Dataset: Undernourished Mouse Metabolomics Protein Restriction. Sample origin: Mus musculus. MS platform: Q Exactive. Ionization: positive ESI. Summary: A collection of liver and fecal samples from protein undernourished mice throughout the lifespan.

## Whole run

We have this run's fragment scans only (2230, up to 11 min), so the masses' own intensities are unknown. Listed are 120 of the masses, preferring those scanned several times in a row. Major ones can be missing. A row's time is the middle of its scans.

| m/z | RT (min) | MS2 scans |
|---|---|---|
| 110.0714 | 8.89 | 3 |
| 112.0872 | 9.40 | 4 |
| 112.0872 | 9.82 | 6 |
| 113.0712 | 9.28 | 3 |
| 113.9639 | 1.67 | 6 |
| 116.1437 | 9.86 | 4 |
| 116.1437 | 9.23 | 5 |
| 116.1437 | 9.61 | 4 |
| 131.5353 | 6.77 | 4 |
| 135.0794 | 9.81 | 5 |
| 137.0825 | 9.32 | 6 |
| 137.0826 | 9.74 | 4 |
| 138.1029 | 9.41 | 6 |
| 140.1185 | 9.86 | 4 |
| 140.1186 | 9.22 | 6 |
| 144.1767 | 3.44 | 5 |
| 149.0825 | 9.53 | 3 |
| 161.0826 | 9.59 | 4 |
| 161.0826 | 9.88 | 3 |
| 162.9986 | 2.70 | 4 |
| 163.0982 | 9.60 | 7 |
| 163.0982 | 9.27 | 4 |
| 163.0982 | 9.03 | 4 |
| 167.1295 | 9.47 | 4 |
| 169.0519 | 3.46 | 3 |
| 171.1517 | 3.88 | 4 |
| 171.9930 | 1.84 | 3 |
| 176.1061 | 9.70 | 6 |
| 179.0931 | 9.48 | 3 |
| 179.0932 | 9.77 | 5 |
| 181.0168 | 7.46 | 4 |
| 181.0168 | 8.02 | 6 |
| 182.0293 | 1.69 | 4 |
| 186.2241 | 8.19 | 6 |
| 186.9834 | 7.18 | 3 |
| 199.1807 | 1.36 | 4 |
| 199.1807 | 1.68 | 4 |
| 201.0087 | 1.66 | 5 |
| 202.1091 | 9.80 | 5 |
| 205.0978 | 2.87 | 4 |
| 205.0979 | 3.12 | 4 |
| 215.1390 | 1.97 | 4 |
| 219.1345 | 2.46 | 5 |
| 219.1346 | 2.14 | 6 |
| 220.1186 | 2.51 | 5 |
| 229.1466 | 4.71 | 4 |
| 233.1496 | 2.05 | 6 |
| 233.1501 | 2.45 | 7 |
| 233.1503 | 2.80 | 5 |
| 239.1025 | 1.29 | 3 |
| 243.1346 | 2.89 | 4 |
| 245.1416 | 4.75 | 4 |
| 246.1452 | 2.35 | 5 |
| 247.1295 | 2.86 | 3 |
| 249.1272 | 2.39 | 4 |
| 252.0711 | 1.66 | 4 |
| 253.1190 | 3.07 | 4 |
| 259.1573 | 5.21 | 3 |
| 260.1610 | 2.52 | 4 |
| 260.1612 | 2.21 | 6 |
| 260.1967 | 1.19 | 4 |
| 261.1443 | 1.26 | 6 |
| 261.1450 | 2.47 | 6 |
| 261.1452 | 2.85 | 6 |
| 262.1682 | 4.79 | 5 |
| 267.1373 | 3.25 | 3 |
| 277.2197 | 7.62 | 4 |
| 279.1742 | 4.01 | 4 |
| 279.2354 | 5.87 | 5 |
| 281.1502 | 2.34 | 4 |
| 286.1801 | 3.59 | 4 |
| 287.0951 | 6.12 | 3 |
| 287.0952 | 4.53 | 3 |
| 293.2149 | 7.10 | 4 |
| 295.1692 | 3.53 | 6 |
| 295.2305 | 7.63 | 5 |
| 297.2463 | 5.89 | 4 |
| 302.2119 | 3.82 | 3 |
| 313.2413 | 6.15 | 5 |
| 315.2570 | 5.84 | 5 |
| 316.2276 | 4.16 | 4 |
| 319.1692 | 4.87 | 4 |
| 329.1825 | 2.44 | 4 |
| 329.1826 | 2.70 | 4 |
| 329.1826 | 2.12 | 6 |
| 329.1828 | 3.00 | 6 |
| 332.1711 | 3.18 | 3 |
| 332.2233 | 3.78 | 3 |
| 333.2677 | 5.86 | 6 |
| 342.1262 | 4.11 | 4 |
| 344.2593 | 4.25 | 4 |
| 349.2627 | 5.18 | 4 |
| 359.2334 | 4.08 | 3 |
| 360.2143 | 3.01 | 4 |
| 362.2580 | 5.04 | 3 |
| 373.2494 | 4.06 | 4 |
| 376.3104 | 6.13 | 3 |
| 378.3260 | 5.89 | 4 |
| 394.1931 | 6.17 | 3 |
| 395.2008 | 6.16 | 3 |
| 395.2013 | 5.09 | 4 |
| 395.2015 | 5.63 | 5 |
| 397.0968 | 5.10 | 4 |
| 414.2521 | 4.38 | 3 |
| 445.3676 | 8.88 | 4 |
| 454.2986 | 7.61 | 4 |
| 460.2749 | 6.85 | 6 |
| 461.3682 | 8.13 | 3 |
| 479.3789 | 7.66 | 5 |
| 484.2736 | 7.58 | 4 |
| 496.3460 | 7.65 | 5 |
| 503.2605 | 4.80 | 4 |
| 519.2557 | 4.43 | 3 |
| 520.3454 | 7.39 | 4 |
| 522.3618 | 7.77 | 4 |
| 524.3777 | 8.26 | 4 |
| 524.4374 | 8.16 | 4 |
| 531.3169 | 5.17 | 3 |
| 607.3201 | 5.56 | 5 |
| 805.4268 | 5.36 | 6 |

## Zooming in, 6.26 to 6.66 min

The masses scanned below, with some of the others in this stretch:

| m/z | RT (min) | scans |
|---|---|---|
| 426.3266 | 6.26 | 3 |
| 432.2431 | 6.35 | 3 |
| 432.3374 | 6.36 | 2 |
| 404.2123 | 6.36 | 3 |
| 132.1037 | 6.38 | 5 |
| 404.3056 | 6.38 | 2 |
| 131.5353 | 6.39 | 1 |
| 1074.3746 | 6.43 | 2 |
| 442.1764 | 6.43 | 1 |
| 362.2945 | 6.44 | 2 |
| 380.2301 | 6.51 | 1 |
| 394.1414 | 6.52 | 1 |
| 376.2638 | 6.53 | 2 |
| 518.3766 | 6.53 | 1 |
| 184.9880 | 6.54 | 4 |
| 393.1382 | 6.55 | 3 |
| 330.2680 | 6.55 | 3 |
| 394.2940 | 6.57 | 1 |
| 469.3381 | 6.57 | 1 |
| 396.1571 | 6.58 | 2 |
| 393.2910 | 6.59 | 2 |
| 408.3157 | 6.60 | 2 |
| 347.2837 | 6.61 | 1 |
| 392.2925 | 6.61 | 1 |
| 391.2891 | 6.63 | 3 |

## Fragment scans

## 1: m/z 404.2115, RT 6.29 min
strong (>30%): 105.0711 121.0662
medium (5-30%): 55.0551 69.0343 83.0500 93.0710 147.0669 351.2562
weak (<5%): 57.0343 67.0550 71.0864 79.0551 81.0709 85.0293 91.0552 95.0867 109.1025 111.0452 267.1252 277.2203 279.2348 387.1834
Tentatively Prazobind, COc1cc2nc(N3CCN(C(=O)C4=CC5C=CC4CC5)CC3)nc(N)c2cc1OC or a related isomer (C23H27N5O3, [M+H-H2O]+). This scan alone may not settle the call. (p = 0.67).
Candidates for C23H27N5O3 [M+H-H2O]+, with the chance of each: Prazobind, COc1cc2nc(N3CCN(C(=O)C4=CC5C=CC4CC5)CC3)nc(N)c2cc1OC, p=30%; other, p=70%
Fragment ions: 147.0669 C7H7N4+; 121.0662 C8H9O+; 109.1025 C8H13+; 105.0711 C8H9+; 93.0710 C7H9+; 91.0552 C7H7+; 85.0293 C4H5O2+; 83.0500 C5H7O+; 79.0551 C6H7+; 69.0343 C4H5O+; 67.0550 C5H7+; 55.0551 C4H7+

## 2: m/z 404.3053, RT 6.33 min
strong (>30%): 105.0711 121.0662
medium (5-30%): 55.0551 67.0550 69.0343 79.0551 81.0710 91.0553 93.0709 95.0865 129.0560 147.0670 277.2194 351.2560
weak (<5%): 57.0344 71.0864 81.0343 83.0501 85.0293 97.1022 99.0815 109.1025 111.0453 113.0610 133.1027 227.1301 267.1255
C21H42NO6+; most likely C21H38O6 as [M+NH4]+. No structure assigned. This scan alone may not settle the call. (p = 0.74).
Fragment ions: 351.2560 C21H35O4+ (2 H2O + NH3 lost); 129.0560 C6H9O3+; 121.0662 C8H9O+; 111.0453 C6H7O2+; 105.0711 C8H9+; 99.0815 C6H11O+; 95.0865 C7H11+; 93.0709 C7H9+; 91.0553 C7H7+; 83.0501 C5H7O+; 81.0710 C6H9+; 79.0551 C6H7+; 71.0864 C5H11+; 69.0343 C4H5O+; 67.0550 C5H7+; 55.0551 C4H7+

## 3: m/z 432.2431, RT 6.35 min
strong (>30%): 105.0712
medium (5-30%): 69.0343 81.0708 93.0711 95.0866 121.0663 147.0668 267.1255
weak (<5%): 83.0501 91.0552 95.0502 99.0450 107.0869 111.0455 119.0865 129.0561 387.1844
Best ion formula, uncertain: C24H34NO6+. (p = 0.85).
Fragment ions: 147.0668 C6H11O4+; 129.0561 C6H9O3+; 121.0663 C8H9O+; 119.0865 C9H11+; 105.0712 C8H9+; 95.0866 C7H11+; 93.0711 C7H9+; 81.0708 C6H9+; 69.0343 C4H5O+

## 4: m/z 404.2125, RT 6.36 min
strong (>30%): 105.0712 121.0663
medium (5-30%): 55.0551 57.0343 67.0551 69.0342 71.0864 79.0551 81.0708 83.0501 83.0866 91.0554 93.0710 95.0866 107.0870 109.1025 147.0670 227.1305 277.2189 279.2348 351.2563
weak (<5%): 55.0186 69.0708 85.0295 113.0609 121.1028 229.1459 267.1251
C22H30NO6+; most likely C22H26O6 as [M+NH4]+. No structure assigned. (p = 0.97).
Candidates for C22H26O6 [M+NH4]+, with the chance of each: Cc1ccc(C2OC3COC(c4ccc(C)cc4)OC3C(C(O)CO)O2)cc1, p=19%; Cc1ccc(C2OCC(C(O)C(O)C3COC(c4ccc(C)cc4)O3)O2)cc1, p=10%; Cc1ccc(C2OCC(C3OC(c4ccc(C)cc4)OC3C(O)CO)O2)cc1, p=6%; Cc1cccc(C2OC3COC(c4cccc(C)c4)OC3C(C(O)CO)O2)c1, p=5%; Cc1ccccc1C1OC2COC(c3ccccc3C)OC2C(C(O)CO)O1, p=4%; other, p=56%
Fragment ions: 121.0663 C8H9O+; 113.0609 C6H9O2+; 109.1025 C8H13+; 107.0870 C8H11+; 105.0712 C8H9+; 95.0866 C7H11+; 93.0710 C7H9+; 91.0554 C7H7+; 85.0295 C4H5O2+; 83.0866 C6H11+; 83.0501 C5H7O+; 81.0708 C6H9+; 79.0551 C6H7+; 71.0864 C5H11+; 69.0342 C4H5O+; 67.0551 C5H7+; 57.0343 C3H5O+; 55.0551 C4H7+

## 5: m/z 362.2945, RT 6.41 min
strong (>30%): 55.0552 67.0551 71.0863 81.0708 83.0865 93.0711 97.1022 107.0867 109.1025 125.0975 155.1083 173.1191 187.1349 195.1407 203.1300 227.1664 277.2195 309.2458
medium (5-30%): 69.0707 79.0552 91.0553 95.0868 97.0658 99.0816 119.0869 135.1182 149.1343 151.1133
Composition C19H40NO5+; not identified further. This scan alone may not settle the call. (p = 0.95).
Fragment ions: 155.1083 C9H15O2+; 151.1133 C10H15O+; 135.1182 C10H15+; 125.0975 C8H13O+; 119.0869 C9H11+; 109.1025 C8H13+; 107.0867 C8H11+; 99.0816 C6H11O+; 97.1022 C7H13+; 97.0658 C6H9O+; 95.0868 C7H11+; 93.0711 C7H9+; 91.0553 C7H7+; 83.0865 C6H11+; 81.0708 C6H9+; 79.0552 C6H7+; 71.0863 C5H11+; 69.0707 C5H9+; 67.0551 C5H7+; 55.0552 C4H7+

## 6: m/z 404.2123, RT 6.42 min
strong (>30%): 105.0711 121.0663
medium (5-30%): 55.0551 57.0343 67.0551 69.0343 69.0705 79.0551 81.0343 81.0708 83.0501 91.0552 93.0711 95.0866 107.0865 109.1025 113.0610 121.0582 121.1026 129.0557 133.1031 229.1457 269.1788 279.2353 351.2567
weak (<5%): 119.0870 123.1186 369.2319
C22H30NO6+; most likely C22H26O6 as [M+NH4]+. No structure assigned. (p = 0.96).
Candidates for C22H26O6 [M+NH4]+, with the chance of each: Cc1ccc(C2OC3COC(c4ccc(C)cc4)OC3C(C(O)CO)O2)cc1, p=19%; Cc1ccc(C2OCC(C(O)C(O)C3COC(c4ccc(C)cc4)O3)O2)cc1, p=10%; Cc1ccc(C2OCC(C3OC(c4ccc(C)cc4)OC3C(O)CO)O2)cc1, p=6%; Cc1cccc(C2OC3COC(c4cccc(C)c4)OC3C(C(O)CO)O2)c1, p=5%; Cc1ccccc1C1OC2COC(c3ccccc3C)OC2C(C(O)CO)O1, p=4%; other, p=56%
Fragment ions: 129.0557 C6H9O3+; 121.1026 C9H13+; 121.0663 C8H9O+; 119.0870 C9H11+; 113.0610 C6H9O2+; 109.1025 C8H13+; 107.0865 C8H11+; 105.0711 C8H9+; 95.0866 C7H11+; 93.0711 C7H9+; 91.0552 C7H7+; 83.0501 C5H7O+; 81.0708 C6H9+; 81.0343 C5H5O+; 79.0551 C6H7+; 69.0705 C5H9+; 69.0343 C4H5O+; 67.0551 C5H7+; 57.0343 C3H5O+; 55.0551 C4H7+

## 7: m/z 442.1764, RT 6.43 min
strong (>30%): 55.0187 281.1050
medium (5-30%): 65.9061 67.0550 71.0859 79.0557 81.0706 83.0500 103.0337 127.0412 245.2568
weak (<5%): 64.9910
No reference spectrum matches. No formula scored well. Low-mass fragments fit 81.0706 C6H9+, 79.0557 C6H7+, 71.0859 C5H11+, 67.0550 C5H7+, 55.0187 C3H3O+.

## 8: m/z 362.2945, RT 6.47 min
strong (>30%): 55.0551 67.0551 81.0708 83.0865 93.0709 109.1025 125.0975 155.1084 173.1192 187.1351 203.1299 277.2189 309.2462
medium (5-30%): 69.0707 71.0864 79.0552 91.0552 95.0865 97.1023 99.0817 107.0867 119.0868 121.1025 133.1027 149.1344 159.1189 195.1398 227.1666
Composition C19H40NO5+; not identified further. (p = 1.00).
Fragment ions: 277.2189 C18H29O2+; 203.1299 C10H19O4+ (C9H21NO lost); 195.1398 C12H19O2+; 133.1027 C10H13+; 125.0975 C8H13O+; 121.1025 C9H13+; 119.0868 C9H11+; 109.1025 C8H13+; 107.0867 C8H11+; 99.0817 C6H11O+; 97.1023 C7H13+; 95.0865 C7H11+; 93.0709 C7H9+; 91.0552 C7H7+; 83.0865 C6H11+; 81.0708 C6H9+; 79.0552 C6H7+; 71.0864 C5H11+; 69.0707 C5H9+; 67.0551 C5H7+; 55.0551 C4H7+

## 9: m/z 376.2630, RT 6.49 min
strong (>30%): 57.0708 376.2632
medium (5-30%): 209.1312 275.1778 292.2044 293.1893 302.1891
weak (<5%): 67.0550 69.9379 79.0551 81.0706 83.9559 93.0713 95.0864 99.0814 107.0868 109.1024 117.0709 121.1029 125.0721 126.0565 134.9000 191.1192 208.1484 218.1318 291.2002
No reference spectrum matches. No formula scored well. Low-mass fragments fit 126.0565 C6H8NO2+, 125.0721 C6H9N2O+, 109.1024 C8H13+, 95.0864 C7H11+, 81.0706 C6H9+, 67.0550 C5H7+, 57.0708 C4H9+.

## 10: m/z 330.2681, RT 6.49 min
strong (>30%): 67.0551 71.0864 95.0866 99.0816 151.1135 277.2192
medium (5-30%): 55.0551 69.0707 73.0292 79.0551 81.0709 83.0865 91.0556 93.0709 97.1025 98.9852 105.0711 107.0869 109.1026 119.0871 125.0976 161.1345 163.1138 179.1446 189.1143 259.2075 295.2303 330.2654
C18H36NO4+; most likely C18H32O4 as [M+NH4]+. No structure assigned. (p = 0.98).
Fragment ions: 330.2654 precursor; 259.2075 C18H27O+; 179.1446 C12H19O+; 125.0976 C8H13O+; 119.0871 C9H11+; 109.1026 C8H13+; 107.0869 C8H11+; 105.0711 C8H9+; 99.0816 C6H11O+; 97.1025 C7H13+; 95.0866 C7H11+; 93.0709 C7H9+; 91.0556 C7H7+; 83.0865 C6H11+; 81.0709 C6H9+; 79.0551 C6H7+; 73.0292 C3H5O2+; 71.0864 C5H11+; 69.0707 C5H9+; 67.0551 C5H7+; 55.0551 C4H7+

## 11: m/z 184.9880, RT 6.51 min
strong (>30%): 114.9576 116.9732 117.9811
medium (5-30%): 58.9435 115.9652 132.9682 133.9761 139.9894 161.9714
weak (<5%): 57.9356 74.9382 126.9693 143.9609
Likely inorganic or metal-containing ion. (p = 0.80)

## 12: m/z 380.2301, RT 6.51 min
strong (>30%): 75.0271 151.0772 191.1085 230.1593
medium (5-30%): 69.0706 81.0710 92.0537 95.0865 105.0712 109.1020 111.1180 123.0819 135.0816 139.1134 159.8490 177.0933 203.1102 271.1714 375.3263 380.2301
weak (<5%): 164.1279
C21H34NO3S+; most likely C21H33NO3S as [M+H]+. No structure assigned. This scan alone may not settle the call. (p = 0.81).
Candidates for C21H33NO3S [M+H]+, with the chance of each: CSCCNC(=O)C(C)CCCC1(C)CCc2cc(O)c(C)c(C)c2O1 (in silico), p=15%; other, p=85%
Fragment ions: 380.2301 precursor; 230.1593 C12H24NOS+ (C9H10O2 lost); 203.1102 C10H19O2S+ (C11H15NO lost); 177.0933 C8H17O2S+; 164.1279 C7H18NO3+; 139.1134 C9H15O+; 135.0816 C9H11O+; 123.0819 C8H11O+; 111.1180 C8H15+; 109.1020 C8H13+; 105.0712 C8H9+; 95.0865 C7H11+; 92.0537 C3H10NS+; 81.0710 C6H9+; 75.0271 C3H7S+; 69.0706 C5H9+

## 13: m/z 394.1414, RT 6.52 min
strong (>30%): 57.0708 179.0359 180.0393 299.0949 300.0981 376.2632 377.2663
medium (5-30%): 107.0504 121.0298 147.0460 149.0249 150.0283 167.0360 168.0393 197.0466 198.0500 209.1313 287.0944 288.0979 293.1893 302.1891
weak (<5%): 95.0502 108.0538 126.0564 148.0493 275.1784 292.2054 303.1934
Best ion formula, uncertain: C23H21O6+. The selected precursor is its M+1 isotope peak.

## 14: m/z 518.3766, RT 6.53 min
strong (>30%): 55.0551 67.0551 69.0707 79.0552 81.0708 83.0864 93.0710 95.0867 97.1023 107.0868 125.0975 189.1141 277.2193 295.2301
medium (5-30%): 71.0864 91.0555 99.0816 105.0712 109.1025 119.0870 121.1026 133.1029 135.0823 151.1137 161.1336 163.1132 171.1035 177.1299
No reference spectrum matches. No formula scored well. Low-mass fragments fit 125.0975 C8H13O+, 121.1026 C9H13+, 109.1025 C8H13+, 107.0868 C8H11+, 99.0816 C6H11O+, 97.1023 C7H13+, 95.0867 C7H11+, 93.0710 C7H9+, 83.0864 C6H11+, 81.0708 C6H9+, 79.0552 C6H7+, 71.0864 C5H11+, 69.0707 C5H9+, 67.0551 C5H7+, 55.0551 C4H7+.

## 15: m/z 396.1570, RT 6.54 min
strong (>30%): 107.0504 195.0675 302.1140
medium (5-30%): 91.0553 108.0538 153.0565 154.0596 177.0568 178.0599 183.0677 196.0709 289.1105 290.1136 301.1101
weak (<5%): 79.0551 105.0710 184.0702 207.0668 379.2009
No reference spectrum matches. Tentative formulas, best first: C21H22N3O5+, score 0.35.

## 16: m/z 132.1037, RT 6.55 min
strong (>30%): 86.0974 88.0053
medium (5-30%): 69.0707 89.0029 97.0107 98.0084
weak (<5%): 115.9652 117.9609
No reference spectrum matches. No formula scored well. Precursor loses CH2O2 to 86.0974. Low-mass fragments fit 86.0974 C5H12N+, 69.0707 C5H9+. Possible markers: 86.0974 (leucine or isoleucine immonium).

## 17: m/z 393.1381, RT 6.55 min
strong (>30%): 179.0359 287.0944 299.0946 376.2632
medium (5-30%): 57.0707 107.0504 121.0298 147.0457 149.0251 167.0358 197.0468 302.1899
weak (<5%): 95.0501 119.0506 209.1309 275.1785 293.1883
Composition C23H21O6+; not identified further. Some main peaks are unassigned, so the spectrum may be mixed.

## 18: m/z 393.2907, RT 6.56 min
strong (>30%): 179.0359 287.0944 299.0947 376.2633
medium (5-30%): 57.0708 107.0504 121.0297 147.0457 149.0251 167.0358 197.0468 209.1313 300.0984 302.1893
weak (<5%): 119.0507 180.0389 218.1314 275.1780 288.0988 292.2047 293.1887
[M+NH4]+ of C21H33N3O3, probably CC(C)(C)C(=O)Nc1cc(NC(=O)C(C)(C)C)cc(NC(=O)C(C)(C)C)c1.

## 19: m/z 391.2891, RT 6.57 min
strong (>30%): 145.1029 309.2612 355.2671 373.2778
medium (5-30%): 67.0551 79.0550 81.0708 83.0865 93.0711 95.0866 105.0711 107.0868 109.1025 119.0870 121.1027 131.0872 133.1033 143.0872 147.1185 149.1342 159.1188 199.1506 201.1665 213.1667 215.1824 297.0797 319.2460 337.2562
Composition C24H39O4+; not identified further.

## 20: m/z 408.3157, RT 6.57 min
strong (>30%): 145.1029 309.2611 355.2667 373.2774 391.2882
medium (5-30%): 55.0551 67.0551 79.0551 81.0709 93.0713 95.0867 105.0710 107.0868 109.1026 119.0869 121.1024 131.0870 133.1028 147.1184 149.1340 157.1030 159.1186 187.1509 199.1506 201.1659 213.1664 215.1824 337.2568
Tentatively 12-Ketolithocholic acid, CC(CCC(=O)O)C1CCC2C3CCC4CC(O)CCC4(C)C3CC(=O)C12C (C24H38O4, [M+NH4]+). This scan alone may not settle the call. (p = 0.57).
Candidates for C24H38O4 [M+NH4]+, with the chance of each: 12-Ketolithocholic acid, CC(CCC(=O)O)C1CCC2C3CCC4CC(O)CCC4(C)C3CC(=O)C12C, p=57%; 3a,7k-chenodeoxy-cholic-acid, CC(CCC(=O)O)C1CCC2C3C(=O)CC4CC(O)CCC4(C)C3CCC12C, p=5%; 3beta-Hydroxy-11-oxo-5beta-cholan-24-oic Acid, CC(CCC(=O)O)C1CCC2C3CCC4CC(O)CCC4(C)C3C(=O)CC12C, p=3%; CC(CCC(=O)O)C1CCC2C3CC(=O)C4CC(O)CCC4(C)C3CCC12C, p=3%; other, p=32%
Fragment ions: 391.2882 C24H39O4+ (NH3 lost); 373.2774 C24H37O3+ (H2O + NH3 lost); 355.2667 C24H35O2+ (2 H2O + NH3 lost); 201.1659 C15H21+; 149.1340 C11H17+; 147.1184 C11H15+; 133.1028 C10H13+; 131.0870 C10H11+; 121.1024 C9H13+; 119.0869 C9H11+; 109.1026 C8H13+; 107.0868 C8H11+; 105.0710 C8H9+; 95.0867 C7H11+; 93.0713 C7H9+; 81.0709 C6H9+; 79.0551 C6H7+; 67.0551 C5H7+; 55.0551 C4H7+

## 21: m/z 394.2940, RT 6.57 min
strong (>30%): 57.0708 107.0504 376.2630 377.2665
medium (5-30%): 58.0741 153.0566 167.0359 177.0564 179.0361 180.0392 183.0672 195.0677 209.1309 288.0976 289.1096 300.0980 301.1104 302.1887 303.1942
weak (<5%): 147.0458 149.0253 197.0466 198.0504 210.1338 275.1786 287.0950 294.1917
C23H40NO4+; most likely C23H36O4 as [M+NH4]+. No structure assigned. (p = 0.72). Likely class: Steroids and steroid derivatives. This scan alone may not settle the call.
Candidates for C23H36O4 [M+NH4]+, with the chance of each: CC(CCC(=O)O)C1CCC2C3CCC4CC(O)CCC4(C)C3CC3OC312, p=6%; Nor-3k, 7a-COOH, CC(CC(=O)O)C1CCC2C3C(O)CC4CC(=O)CCC4(C)C3CCC12C, p=5%; CC(CC(=O)O)C1CCC2C3CC(O)C4CC(=O)CCC4(C)C3CCC12C, p=4%; other, p=85%
Fragment ions: 377.2665 C23H37O4+ (NH3 lost); 209.1309 C16H17+; 177.0564 C10H9O3+; 107.0504 C7H7O+; 57.0708 C4H9+

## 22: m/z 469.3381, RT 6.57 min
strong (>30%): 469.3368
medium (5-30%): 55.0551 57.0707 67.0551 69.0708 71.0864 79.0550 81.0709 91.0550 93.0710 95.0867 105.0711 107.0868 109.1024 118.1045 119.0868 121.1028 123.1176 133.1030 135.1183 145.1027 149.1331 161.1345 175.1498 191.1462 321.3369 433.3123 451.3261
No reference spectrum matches. Tentative formulas, best first: C27H49O4S+, score 0.42; C24H45N4O5+, score 0.28. Precursor loses H2O to 451.3261. Low-mass fragments fit 149.1331 C11H17+, 135.1183 C10H15+, 123.1176 C9H15+, 121.1028 C9H13+, 109.1024 C8H13+, 107.0868 C8H11+, 95.0867 C7H11+, 93.0710 C7H9+, 91.0550 C7H7+, 81.0709 C6H9+, 79.0550 C6H7+, 71.0864 C5H11+, 69.0708 C5H9+, 67.0551 C5H7+, 57.0707 C4H9+, 55.0551 C4H7+. Possible markers: 91.0550 (benzyl or tropylium).

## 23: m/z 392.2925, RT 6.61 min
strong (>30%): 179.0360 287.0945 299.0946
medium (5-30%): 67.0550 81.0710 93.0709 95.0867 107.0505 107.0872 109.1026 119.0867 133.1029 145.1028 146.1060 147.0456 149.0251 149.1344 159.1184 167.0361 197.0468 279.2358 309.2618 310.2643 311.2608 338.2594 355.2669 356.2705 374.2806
Best ion formula, uncertain: C24H39O4+. The selected precursor is its M+1 isotope peak.

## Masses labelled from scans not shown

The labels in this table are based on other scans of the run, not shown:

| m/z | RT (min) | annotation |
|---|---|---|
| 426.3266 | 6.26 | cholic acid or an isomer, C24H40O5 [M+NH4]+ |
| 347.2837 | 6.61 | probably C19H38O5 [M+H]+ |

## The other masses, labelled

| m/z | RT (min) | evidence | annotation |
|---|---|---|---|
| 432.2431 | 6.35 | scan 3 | tentatively C24H34NO6+ |
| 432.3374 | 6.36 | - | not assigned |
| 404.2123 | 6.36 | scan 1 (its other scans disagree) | tentatively Prazobind or an isomer, C23H27N5O3 [M+H-H2O]+ |
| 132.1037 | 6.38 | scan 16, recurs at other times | not assigned (perhaps background, or a peak's tail) |
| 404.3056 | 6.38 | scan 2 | probably C21H38O6 [M+NH4]+ |
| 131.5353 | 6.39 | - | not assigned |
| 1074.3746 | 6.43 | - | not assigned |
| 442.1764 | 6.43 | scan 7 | not assigned |
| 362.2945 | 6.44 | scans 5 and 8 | probably C19H40NO5+ |
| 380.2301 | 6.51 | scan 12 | probably C21H33NO3S [M+H]+ |
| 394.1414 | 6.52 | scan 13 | perhaps an isotope peak of C23H21O6+ |
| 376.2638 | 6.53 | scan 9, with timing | probably [M+H]+ of the molecule that gives 393.2910 (C21H33N3O3), usually a lab contaminant |
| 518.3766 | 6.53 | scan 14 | not assigned |
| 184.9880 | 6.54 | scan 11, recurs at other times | probably an inorganic or metal-containing ion (perhaps background, or a peak's tail) |
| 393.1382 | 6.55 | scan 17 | probably C23H21O6+ (the spectrum may be mixed) |
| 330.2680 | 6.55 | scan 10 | probably C18H32O4 [M+NH4]+ |
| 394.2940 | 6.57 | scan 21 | probably C23H36O4 [M+NH4]+ |
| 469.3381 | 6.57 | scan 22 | not assigned |
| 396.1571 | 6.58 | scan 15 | not assigned |
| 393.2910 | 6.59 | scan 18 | likely CC(C)(C)C(=O)Nc1cc(NC(=O)C(C)(C)C)cc(NC(=O)C(C)(C)C)c1, C21H33N3O3 [M+NH4]+, usually a lab contaminant |
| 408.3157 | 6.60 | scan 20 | tentatively 12-Ketolithocholic acid, C24H38O4 [M+NH4]+ |
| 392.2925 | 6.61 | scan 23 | perhaps an isotope peak of C24H39O4+ |
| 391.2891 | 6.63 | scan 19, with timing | probably [M+H]+ of the molecule that gives 408.3157 (tentatively 12-Ketolithocholic acid) |

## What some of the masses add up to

- At 6.59 min, 2 masses probably come from one molecule, likely CC(C)(C)C(=O)Nc1cc(NC(=O)C(C)(C)C)cc(NC(=O)C(C)(C)C)c1 (C21H33N3O3), usually a lab contaminant: 393.2910 [M+NH4]+ and 376.2638 [M+H]+.
- At 6.60 min, 2 masses probably come from one molecule, tentatively 12-Ketolithocholic acid (C24H38O4): 408.3157 [M+NH4]+ and 391.2891 [M+H]+.